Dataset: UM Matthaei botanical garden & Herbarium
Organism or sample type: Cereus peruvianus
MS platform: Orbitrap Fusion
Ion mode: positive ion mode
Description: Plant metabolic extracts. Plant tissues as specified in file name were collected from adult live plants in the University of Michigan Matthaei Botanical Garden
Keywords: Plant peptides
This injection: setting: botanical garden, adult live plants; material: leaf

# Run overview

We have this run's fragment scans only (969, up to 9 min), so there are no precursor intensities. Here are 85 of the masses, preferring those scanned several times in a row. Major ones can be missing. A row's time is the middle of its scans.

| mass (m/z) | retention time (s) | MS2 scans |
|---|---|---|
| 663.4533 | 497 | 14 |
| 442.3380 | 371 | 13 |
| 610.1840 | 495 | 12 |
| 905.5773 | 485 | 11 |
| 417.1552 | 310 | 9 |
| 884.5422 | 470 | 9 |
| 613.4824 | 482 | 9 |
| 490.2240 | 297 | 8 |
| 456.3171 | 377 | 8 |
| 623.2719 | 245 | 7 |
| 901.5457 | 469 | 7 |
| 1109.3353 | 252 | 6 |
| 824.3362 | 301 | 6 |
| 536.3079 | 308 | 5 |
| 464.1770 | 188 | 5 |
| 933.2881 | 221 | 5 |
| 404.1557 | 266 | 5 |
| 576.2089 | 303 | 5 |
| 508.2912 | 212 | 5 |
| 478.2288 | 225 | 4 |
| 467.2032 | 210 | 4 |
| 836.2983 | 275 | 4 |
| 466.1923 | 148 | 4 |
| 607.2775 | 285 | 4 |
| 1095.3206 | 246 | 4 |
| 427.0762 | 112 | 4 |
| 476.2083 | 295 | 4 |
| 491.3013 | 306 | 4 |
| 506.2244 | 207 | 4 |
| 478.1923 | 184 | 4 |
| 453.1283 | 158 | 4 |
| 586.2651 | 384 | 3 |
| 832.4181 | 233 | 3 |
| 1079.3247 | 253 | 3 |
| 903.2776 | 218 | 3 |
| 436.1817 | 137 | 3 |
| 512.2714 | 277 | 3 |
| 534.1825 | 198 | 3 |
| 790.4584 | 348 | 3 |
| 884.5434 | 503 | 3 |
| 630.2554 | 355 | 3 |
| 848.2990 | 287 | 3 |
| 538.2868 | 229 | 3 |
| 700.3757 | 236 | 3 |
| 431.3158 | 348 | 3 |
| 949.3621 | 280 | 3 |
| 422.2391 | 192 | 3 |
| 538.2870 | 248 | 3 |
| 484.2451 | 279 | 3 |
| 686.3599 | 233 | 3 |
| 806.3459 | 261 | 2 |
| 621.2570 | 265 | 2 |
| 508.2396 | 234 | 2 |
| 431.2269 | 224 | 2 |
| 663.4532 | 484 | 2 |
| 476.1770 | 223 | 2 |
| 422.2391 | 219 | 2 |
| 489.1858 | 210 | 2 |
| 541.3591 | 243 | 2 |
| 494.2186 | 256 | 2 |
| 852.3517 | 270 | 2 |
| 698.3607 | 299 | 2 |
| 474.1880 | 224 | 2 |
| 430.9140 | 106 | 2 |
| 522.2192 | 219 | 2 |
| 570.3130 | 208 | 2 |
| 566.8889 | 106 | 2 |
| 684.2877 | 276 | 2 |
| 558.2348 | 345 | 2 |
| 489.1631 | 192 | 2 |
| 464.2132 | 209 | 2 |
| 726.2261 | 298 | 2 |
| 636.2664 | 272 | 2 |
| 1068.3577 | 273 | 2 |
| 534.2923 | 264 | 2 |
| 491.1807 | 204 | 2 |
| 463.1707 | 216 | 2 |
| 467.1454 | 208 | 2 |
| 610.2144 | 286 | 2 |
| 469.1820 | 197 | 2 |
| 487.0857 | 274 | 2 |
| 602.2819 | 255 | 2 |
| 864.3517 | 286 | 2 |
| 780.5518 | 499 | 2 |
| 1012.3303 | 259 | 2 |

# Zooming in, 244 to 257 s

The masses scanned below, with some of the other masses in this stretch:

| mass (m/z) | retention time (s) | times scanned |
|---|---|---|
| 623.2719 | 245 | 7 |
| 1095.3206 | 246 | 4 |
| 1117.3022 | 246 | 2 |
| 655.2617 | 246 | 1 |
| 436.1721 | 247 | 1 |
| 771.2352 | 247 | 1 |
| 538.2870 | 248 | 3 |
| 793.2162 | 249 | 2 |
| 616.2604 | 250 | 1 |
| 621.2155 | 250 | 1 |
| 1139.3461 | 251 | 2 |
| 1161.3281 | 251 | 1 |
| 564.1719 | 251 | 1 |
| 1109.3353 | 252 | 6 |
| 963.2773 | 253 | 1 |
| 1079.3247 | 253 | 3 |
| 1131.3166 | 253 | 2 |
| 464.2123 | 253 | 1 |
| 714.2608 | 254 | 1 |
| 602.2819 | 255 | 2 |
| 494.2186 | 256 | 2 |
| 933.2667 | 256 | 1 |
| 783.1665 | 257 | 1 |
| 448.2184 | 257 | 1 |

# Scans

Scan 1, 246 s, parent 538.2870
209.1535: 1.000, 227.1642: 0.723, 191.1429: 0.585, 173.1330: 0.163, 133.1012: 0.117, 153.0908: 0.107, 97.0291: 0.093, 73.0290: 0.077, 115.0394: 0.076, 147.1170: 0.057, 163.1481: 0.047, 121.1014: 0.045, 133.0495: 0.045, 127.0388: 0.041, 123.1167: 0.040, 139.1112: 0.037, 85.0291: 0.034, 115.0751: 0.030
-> Likely formula C24H40O12 ([M+NH4]+, ion C24H44NO12+). Estimated probability 0.96.
Assigned peaks: 73.0290 C3H5O2+; 97.0291 C5H5O2+; 115.0394 C5H7O3+; 121.1014 C9H13+; 123.1167 C9H15+; 127.0388 C6H7O3+; 133.0495 C5H9O4+; 133.1012 C10H13+; 147.1170 C11H15+; 153.0908 C9H13O2+; 163.1481 C12H19+; 173.1330 C13H17+; 191.1429 C13H19O+; 209.1535 C13H21O2+; 227.1642 C13H23O3+

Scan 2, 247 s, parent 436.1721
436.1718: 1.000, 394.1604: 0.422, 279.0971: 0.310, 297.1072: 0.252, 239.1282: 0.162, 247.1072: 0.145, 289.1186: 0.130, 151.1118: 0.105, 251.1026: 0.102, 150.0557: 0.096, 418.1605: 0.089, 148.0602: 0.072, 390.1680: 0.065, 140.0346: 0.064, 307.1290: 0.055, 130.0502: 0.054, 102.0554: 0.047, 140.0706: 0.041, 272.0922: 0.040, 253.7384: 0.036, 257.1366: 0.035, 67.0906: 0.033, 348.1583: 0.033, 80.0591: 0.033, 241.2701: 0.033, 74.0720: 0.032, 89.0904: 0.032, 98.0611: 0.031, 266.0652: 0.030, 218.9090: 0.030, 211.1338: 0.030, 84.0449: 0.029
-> Tentative composition C23H27NNaO6+. Another ion of the same compound would help confirm this.

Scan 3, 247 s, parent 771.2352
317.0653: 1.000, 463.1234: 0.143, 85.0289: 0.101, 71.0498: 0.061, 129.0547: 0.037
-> Tentatively COc1cc(-c2oc3cc(OC4OC(COC5OC(C)C(O)C(O)C5O)C(O)C(O)C4O)cc(O)c3c(=O)c2OC2OC(C)C(O)C(O)C2O)ccc1O or a related isomer (C34H42O20, [M+H]+). Estimated probability 0.52. Class: Flavonoids.
Assigned peaks: 71.0498 C4H7O+; 85.0289 C4H5O2+; 317.0653 C16H13O7+; 463.1234 C22H23O11+

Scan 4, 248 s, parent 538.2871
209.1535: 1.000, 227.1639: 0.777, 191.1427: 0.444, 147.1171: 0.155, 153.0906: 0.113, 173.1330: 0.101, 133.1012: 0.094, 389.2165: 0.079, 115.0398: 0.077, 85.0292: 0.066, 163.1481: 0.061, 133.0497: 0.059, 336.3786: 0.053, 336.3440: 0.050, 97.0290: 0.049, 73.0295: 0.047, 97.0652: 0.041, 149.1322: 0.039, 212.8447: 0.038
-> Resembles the [M+NH4]+ spectrum of Salvionoside B (CC1=CC(=O)CC(C)(C)C1C=CC(C)OC1OC(CO)C(O)C(O)C1OC1OCC(O)(CO)C1O, m/z 520.2752); the precursor differs by +H2O. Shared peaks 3, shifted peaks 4. Ion formula C24H44NO12+. Treat the relationship as a lead only.
Assigned peaks: 133.1012 C10H13+; 149.1322 C11H17+; 163.1481 C12H19+; 173.1330 C13H17+; 191.1427 C13H19O+; 209.1535 C13H21O2+; 227.1639 C13H23O3+; 389.2165 C19H33O8+ (loss of C5H11NO4)

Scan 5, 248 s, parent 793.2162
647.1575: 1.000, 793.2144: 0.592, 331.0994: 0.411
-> Comes out with scan 3, and the two masses fit one molecule, C34H42O20, as [M+H]+ there and [M+Na]+ here. That would make the ion C34H42NaO20+.
Chance of each structure for C34H42O20 [M+Na]+: 0.13 COc1cc(-c2oc3cc(OC4OC(C)C(O)C(O)C4O)cc(O)c3c(=O)c2OC2OC(COC3OC(C)C(O)C(O)C3O)C(O)C(O)C2O)ccc1O; 0.05 COc1cc(-c2oc3cc(OC4OC(COC5OC(C)C(O)C(O)C5O)C(O)C(O)C4O)cc(O)c3c(=O)c2OC2OC(C)C(O)C(O)C2O)ccc1O; 0.04 COc1c(OC2OC(C)C(O)C(O)C2O)cc2oc(-c3ccc(O)cc3)c(OC3OC(COC4OC(C)C(O)C(O)C4O)C(O)C(O)C3O)c(=O)c2c1O; 0.78 other
Assigned peaks: 331.0994 C12H20NaO9+; 647.1575 C28H32NaO16+ (loss of C6H10O4); 793.2144 precursor

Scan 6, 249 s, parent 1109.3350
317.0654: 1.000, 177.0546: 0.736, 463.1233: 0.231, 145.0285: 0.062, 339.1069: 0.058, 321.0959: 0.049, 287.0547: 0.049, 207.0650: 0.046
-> Composition C50H61O28+; not identified further. Estimated probability 0.93. Class: Flavonoids.
Assigned peaks: 145.0285 C9H5O2+; 177.0546 C10H9O3+; 207.0650 C11H11O4+; 287.0547 C15H11O6+; 317.0654 C16H13O7+; 321.0959 C16H17O7+; 339.1069 C16H19O8+; 463.1233 C22H23O11+

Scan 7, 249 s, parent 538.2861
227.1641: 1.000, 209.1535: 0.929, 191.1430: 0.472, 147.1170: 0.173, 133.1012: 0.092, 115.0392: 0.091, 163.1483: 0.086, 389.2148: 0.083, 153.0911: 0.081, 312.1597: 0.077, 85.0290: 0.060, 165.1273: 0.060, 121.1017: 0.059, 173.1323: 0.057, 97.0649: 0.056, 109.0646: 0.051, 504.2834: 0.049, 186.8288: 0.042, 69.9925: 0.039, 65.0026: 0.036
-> Likely formula C24H40O12 ([M+NH4]+, ion C24H44NO12+). Estimated probability 0.93.
Assigned peaks: 85.0290 C4H5O2+; 97.0649 C6H9O+; 109.0646 C7H9O+; 115.0392 C5H7O3+; 121.1017 C9H13+; 133.1012 C10H13+; 147.1170 C11H15+; 153.0911 C9H13O2+; 163.1483 C12H19+; 165.1273 C11H17O+; 173.1323 C13H17+; 191.1430 C13H19O+; 209.1535 C13H21O2+; 227.1641 C13H23O3+

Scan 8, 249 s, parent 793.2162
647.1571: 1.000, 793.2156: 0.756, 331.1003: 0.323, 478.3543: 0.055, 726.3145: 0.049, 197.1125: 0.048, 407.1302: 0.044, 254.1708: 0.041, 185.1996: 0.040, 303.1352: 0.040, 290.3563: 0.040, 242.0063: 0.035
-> Comes out with scan 3, and together they fit one molecule, C34H42O20, as [M+H]+ there and [M+Na]+ here. That would make the ion C34H42NaO20+.
Chance of each structure for C34H42O20 [M+Na]+: 0.12 COc1cc(-c2oc3cc(OC4OC(COC5OC(C)C(O)C(O)C5O)C(O)C(O)C4O)cc(O)c3c(=O)c2OC2OC(C)C(O)C(O)C2O)ccc1O; 0.88 other
Assigned peaks: 331.1003 C12H20NaO9+; 647.1571 C28H32NaO16+ (loss of C6H10O4); 793.2156 precursor

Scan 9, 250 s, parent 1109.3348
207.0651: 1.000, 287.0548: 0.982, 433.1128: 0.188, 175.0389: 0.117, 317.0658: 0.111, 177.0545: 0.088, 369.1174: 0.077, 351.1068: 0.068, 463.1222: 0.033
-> Composition C50H61O28+; not identified further. Estimated probability 0.99. Class: Flavonoids.
Assigned peaks: 175.0389 C10H7O3+; 177.0545 C10H9O3+; 207.0651 C11H11O4+; 287.0548 C15H11O6+; 317.0658 C16H13O7+; 351.1068 C17H19O8+; 369.1174 C17H21O9+; 433.1128 C21H21O10+

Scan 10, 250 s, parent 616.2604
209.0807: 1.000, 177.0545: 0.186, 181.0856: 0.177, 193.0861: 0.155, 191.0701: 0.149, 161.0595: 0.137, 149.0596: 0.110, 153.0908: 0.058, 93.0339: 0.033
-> Tentatively COc1cc(C=CCO)cc(OC)c1OC(CO)C(O)c1cc(OC)c(OC2OC(CO)C(O)C(O)C2O)c(OC)c1 or a related isomer (C28H38O14, [M+NH4]+). Estimated probability 0.52. Class: Lignan glycosides.
Chance of each structure for C28H38O14 [M+NH4]+: 0.11 COc1cc(C=CCO)cc(OC)c1OC(CO)C(O)c1cc(OC)c(OC2OC(CO)C(O)C(O)C2O)c(OC)c1; 0.09 COc1cc(C(O)C(COC2OC(CO)C(O)C(O)C2O)Oc2c(OC)cc(C=CCO)cc2OC)cc(OC)c1O; 0.04 COc1cc(C(O)C(CO)Oc2c(OC)cc(C=CCOC3OC(CO)C(O)C(O)C3O)cc2OC)cc(OC)c1O; 0.03 COc1cc(C(O)C(COC2C(O)OC(CO)C(O)C2O)Oc2c(OC)cc(C=CCO)cc2OC)cc(OC)c1O; 0.73 other
Assigned peaks: 149.0596 C9H9O2+; 153.0908 C9H13O2+; 161.0595 C10H9O2+; 177.0545 C10H9O3+; 181.0856 C10H13O3+; 191.0701 C11H11O3+; 193.0861 C11H13O3+; 209.0807 C11H13O4+

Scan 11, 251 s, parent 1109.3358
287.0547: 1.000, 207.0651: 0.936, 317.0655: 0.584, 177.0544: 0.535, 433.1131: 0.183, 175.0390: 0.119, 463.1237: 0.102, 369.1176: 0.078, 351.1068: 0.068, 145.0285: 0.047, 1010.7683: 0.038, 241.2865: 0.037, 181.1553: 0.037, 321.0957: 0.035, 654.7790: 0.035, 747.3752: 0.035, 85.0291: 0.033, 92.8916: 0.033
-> Likely formula C50H60O28 ([M+H]+, ion C50H61O28+). Estimated probability 0.88. Class: Flavonoids.
Chance of each structure for C50H60O28 [M+H]+: 0.04 COc1cc(C=CC(=O)OCC2OC(OC3C(Oc4c(-c5ccc(O)cc5)oc5cc(OC6OC(C)C(O)C(O)C6O)cc(O)c5c4=O)OC(COC4OC(C)C(O)C(O)C4O)C(O)C3O)C(O)C(O)C2O)cc(OC)c1O (in silico); 0.03 COc1cc(C=CC(=O)OCC2OC(Oc3cc(O)c4c(=O)c(OC5OC(COC6OC(C)C(O)C(O)C6O)C(O)C(O)C5OC5OC(C)C(O)C(O)C5O)c(-c5ccc(O)cc5)oc4c3)C(O)C(O)C2O)cc(OC)c1O (in silico); 0.03 COc1cc(C=CC(=O)OCC2OC(OCC3OC(Oc4c(-c5ccc(O)cc5)oc5cc(OC6OC(C)C(O)C(O)C6O)cc(O)c5c4=O)C(OC4OC(C)C(O)C(O)C4O)C(O)C3O)C(O)C(O)C2O)cc(OC)c1O (in silico); 0.90 other
Assigned peaks: 145.0285 C9H5O2+; 175.0390 C10H7O3+; 177.0544 C10H9O3+; 207.0651 C11H11O4+; 287.0547 C15H11O6+; 317.0655 C16H13O7+; 351.1068 C17H19O8+; 369.1176 C17H21O9+; 433.1131 C21H21O10+; 463.1237 C22H23O11+

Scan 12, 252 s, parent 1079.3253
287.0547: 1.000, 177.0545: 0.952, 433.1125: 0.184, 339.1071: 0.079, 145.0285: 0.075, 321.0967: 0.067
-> Composition C49H59O27+; not identified further. Estimated probability 0.99. Class: Flavonoids.
Assigned peaks: 145.0285 C9H5O2+; 177.0545 C10H9O3+; 287.0547 C15H11O6+; 321.0967 C16H17O7+; 339.1071 C16H19O8+; 433.1125 C21H21O10+

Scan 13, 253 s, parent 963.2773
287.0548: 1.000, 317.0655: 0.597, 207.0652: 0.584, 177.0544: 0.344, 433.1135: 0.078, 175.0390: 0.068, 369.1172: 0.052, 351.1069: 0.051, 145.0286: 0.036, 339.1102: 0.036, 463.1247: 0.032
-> Likely formula C44H50O24 ([M+H]+, ion C44H51O24+). Estimated probability 0.88. Class: Flavonoids.
Chance of each structure for C44H50O24 [M+H]+: 0.07 COc1cc(C=CC(=O)OCC2OC(OC3C(Oc4c(-c5ccc(O)c(OC)c5)oc5cc(O)cc(O)c5c4=O)OC(COC4OC(C)C(O)C(O)C4O)C(O)C3O)C(O)C(O)C2O)ccc1O; 0.05 COc1cc(C=CC(=O)OCC2OC(OC3C(Oc4c(-c5ccc(O)c(OC)c5)oc5cc(OC6OC(C)C(O)C(O)C6O)cc(O)c5c4=O)OC(CO)C(O)C3O)C(O)C(O)C2O)ccc1O; 0.04 COc1cc(C=CC(=O)OCC2OC(Oc3cc(O)c4c(=O)c(OC5OC(COC6OC(C)C(O)C(O)C6O)C(O)C(O)C5O)c(-c5ccc(O)c(OC)c5)oc4c3)C(O)C(O)C2O)ccc1O (in silico); 0.84 other
Assigned peaks: 175.0390 C10H7O3+; 177.0544 C10H9O3+; 207.0652 C11H11O4+; 287.0548 C15H11O6+; 317.0655 C16H13O7+; 351.1069 C17H19O8+; 369.1172 C17H21O9+; 433.1135 C21H21O10+

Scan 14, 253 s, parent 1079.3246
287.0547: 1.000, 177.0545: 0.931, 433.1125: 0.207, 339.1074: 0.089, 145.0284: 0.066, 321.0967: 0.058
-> Composition C49H59O27+; not identified further. Estimated probability 0.99. Class: Flavonoids.
Assigned peaks: 145.0284 C9H5O2+; 177.0545 C10H9O3+; 287.0547 C15H11O6+; 321.0967 C16H17O7+; 339.1074 C16H19O8+; 433.1125 C21H21O10+

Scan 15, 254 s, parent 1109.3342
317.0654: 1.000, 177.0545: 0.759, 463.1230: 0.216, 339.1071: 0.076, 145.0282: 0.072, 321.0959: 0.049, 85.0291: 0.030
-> Composition C50H61O28+; not identified further. Estimated probability 0.93. Class: Flavonoids.
Assigned peaks: 145.0282 C9H5O2+; 177.0545 C10H9O3+; 317.0654 C16H13O7+; 321.0959 C16H17O7+; 339.1071 C16H19O8+; 463.1230 C22H23O11+

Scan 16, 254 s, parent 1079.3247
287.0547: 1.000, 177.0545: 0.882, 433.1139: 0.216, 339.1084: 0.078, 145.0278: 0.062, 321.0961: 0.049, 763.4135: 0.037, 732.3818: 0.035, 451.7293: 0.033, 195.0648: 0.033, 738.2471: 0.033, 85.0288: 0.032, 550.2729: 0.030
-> Likely formula C49H58O27 ([M+H]+, ion C49H59O27+). Estimated probability 0.95. Class: Flavonoids.
Chance of each structure for C49H58O27 [M+H]+: 0.10 COc1cc(C=CC(=O)OCC2OC(Oc3cc(O)c4c(=O)c(OC5OC(COC6OC(C)C(O)C(O)C6O)C(O)C(O)C5OC5OC(C)C(O)C(O)C5O)c(-c5ccc(O)cc5)oc4c3)C(O)C(O)C2O)ccc1O (in silico); 0.04 COc1cc(C=CC(=O)OCC2OC(OC3C(Oc4c(-c5ccc(O)cc5)oc5cc(OC6OC(C)C(O)C(O)C6O)cc(O)c5c4=O)OC(COC4OC(C)C(O)C(O)C4O)C(O)C3O)C(O)C(O)C2O)ccc1O (in silico); 0.03 COc1cc(C=CC(=O)OCC2OC(Oc3cc(O)c4c(=O)c(OC5OC(COC6OC(C)C(O)C(O)C6O)C(O)C(O)C5O)c(-c5ccc(O)cc5)oc4c3)C(OC3OC(C)C(O)C(O)C3O)C(O)C2O)ccc1O (in silico); 0.83 other
Assigned peaks: 145.0278 C9H5O2+; 177.0545 C10H9O3+; 287.0547 C15H11O6+; 321.0961 C16H17O7+; 339.1084 C16H19O8+; 433.1139 C21H21O10+

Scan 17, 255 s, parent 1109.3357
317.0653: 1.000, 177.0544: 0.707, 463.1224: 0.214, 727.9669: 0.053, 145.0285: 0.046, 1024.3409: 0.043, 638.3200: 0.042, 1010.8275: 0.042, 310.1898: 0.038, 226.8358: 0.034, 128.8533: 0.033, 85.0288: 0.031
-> Likely formula C50H60O28 ([M+H]+, ion C50H61O28+). Estimated probability 0.91. Class: Flavonoids.
Assigned peaks: 145.0285 C9H5O2+; 177.0544 C10H9O3+; 317.0653 C16H13O7+; 463.1224 C22H23O11+

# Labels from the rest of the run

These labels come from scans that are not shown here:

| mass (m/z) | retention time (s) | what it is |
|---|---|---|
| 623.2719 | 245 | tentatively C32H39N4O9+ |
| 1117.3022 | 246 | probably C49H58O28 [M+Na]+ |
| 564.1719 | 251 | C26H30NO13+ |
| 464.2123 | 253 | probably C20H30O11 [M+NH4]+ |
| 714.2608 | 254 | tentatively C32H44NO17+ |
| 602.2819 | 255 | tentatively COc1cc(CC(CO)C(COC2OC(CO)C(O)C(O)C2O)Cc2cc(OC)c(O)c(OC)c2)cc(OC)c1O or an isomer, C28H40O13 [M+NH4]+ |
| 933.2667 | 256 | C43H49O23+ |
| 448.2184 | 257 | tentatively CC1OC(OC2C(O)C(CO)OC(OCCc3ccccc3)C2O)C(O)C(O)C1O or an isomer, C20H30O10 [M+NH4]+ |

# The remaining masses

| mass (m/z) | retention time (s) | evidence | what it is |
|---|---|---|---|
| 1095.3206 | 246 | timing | probably [M+H]+ of the molecule that gives 1117.3022 (C49H58O28) |
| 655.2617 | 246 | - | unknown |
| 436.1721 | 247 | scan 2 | tentatively C23H27NNaO6+ |
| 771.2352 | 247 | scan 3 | tentatively COc1cc(-c2oc3cc(OC4OC(COC5OC(C)C(O)C(O)C5O)C(O)C(O)C4O)cc(O)c3c(=O)c2OC2OC(C)C(O)C(O)C2O)ccc1O or an isomer, C34H42O20 [M+H]+ |
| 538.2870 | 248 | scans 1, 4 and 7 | probably C24H40O12 [M+NH4]+ |
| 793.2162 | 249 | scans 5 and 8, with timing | probably [M+Na]+ of the molecule that gives 771.2352 (C34H42O20) |
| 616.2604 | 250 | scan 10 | tentatively COc1cc(C=CCO)cc(OC)c1OC(CO)C(O)c1cc(OC)c(OC2OC(CO)C(O)C(O)C2O)c(OC)c1 or an isomer, C28H38O14 [M+NH4]+ |
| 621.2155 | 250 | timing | probably [M+Na]+ of the molecule that gives 616.2604 (C28H38O14) |
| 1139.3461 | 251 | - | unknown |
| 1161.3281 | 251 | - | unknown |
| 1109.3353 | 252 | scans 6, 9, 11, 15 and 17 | probably C50H60O28 [M+H]+ |
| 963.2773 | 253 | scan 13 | probably C44H50O24 [M+H]+ |
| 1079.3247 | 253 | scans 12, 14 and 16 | probably C49H58O27 [M+H]+ |
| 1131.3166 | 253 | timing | probably [M+Na]+ of the molecule that gives 1109.3353 (C50H60O28) |
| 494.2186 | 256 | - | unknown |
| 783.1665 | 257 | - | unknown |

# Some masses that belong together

- At 246 s, 2 masses probably come from one molecule, C49H58O28: 1117.3022 [M+Na]+ and 1095.3206 [M+H]+.
- At 247 s, 2 masses probably come from one molecule, tentatively COc1cc(-c2oc3cc(OC4OC(COC5OC(C)C(O)C(O)C5O)C(O)C(O)C4O)cc(O)c3c(=O)c2OC2OC(C)C(O)C(O)C2O)ccc1O or an isomer (C34H42O20): 771.2352 [M+H]+ and 793.2162 [M+Na]+.
- At 250 s, 2 masses probably come from one molecule, tentatively COc1cc(C=CCO)cc(OC)c1OC(CO)C(O)c1cc(OC)c(OC2OC(CO)C(O)C(O)C2O)c(OC)c1 or an isomer (C28H38O14): 616.2604 [M+NH4]+ and 621.2155 [M+Na]+.
- At 252 s, 2 masses probably come from one molecule, C50H60O28: 1109.3353 [M+H]+ and 1131.3166 [M+Na]+.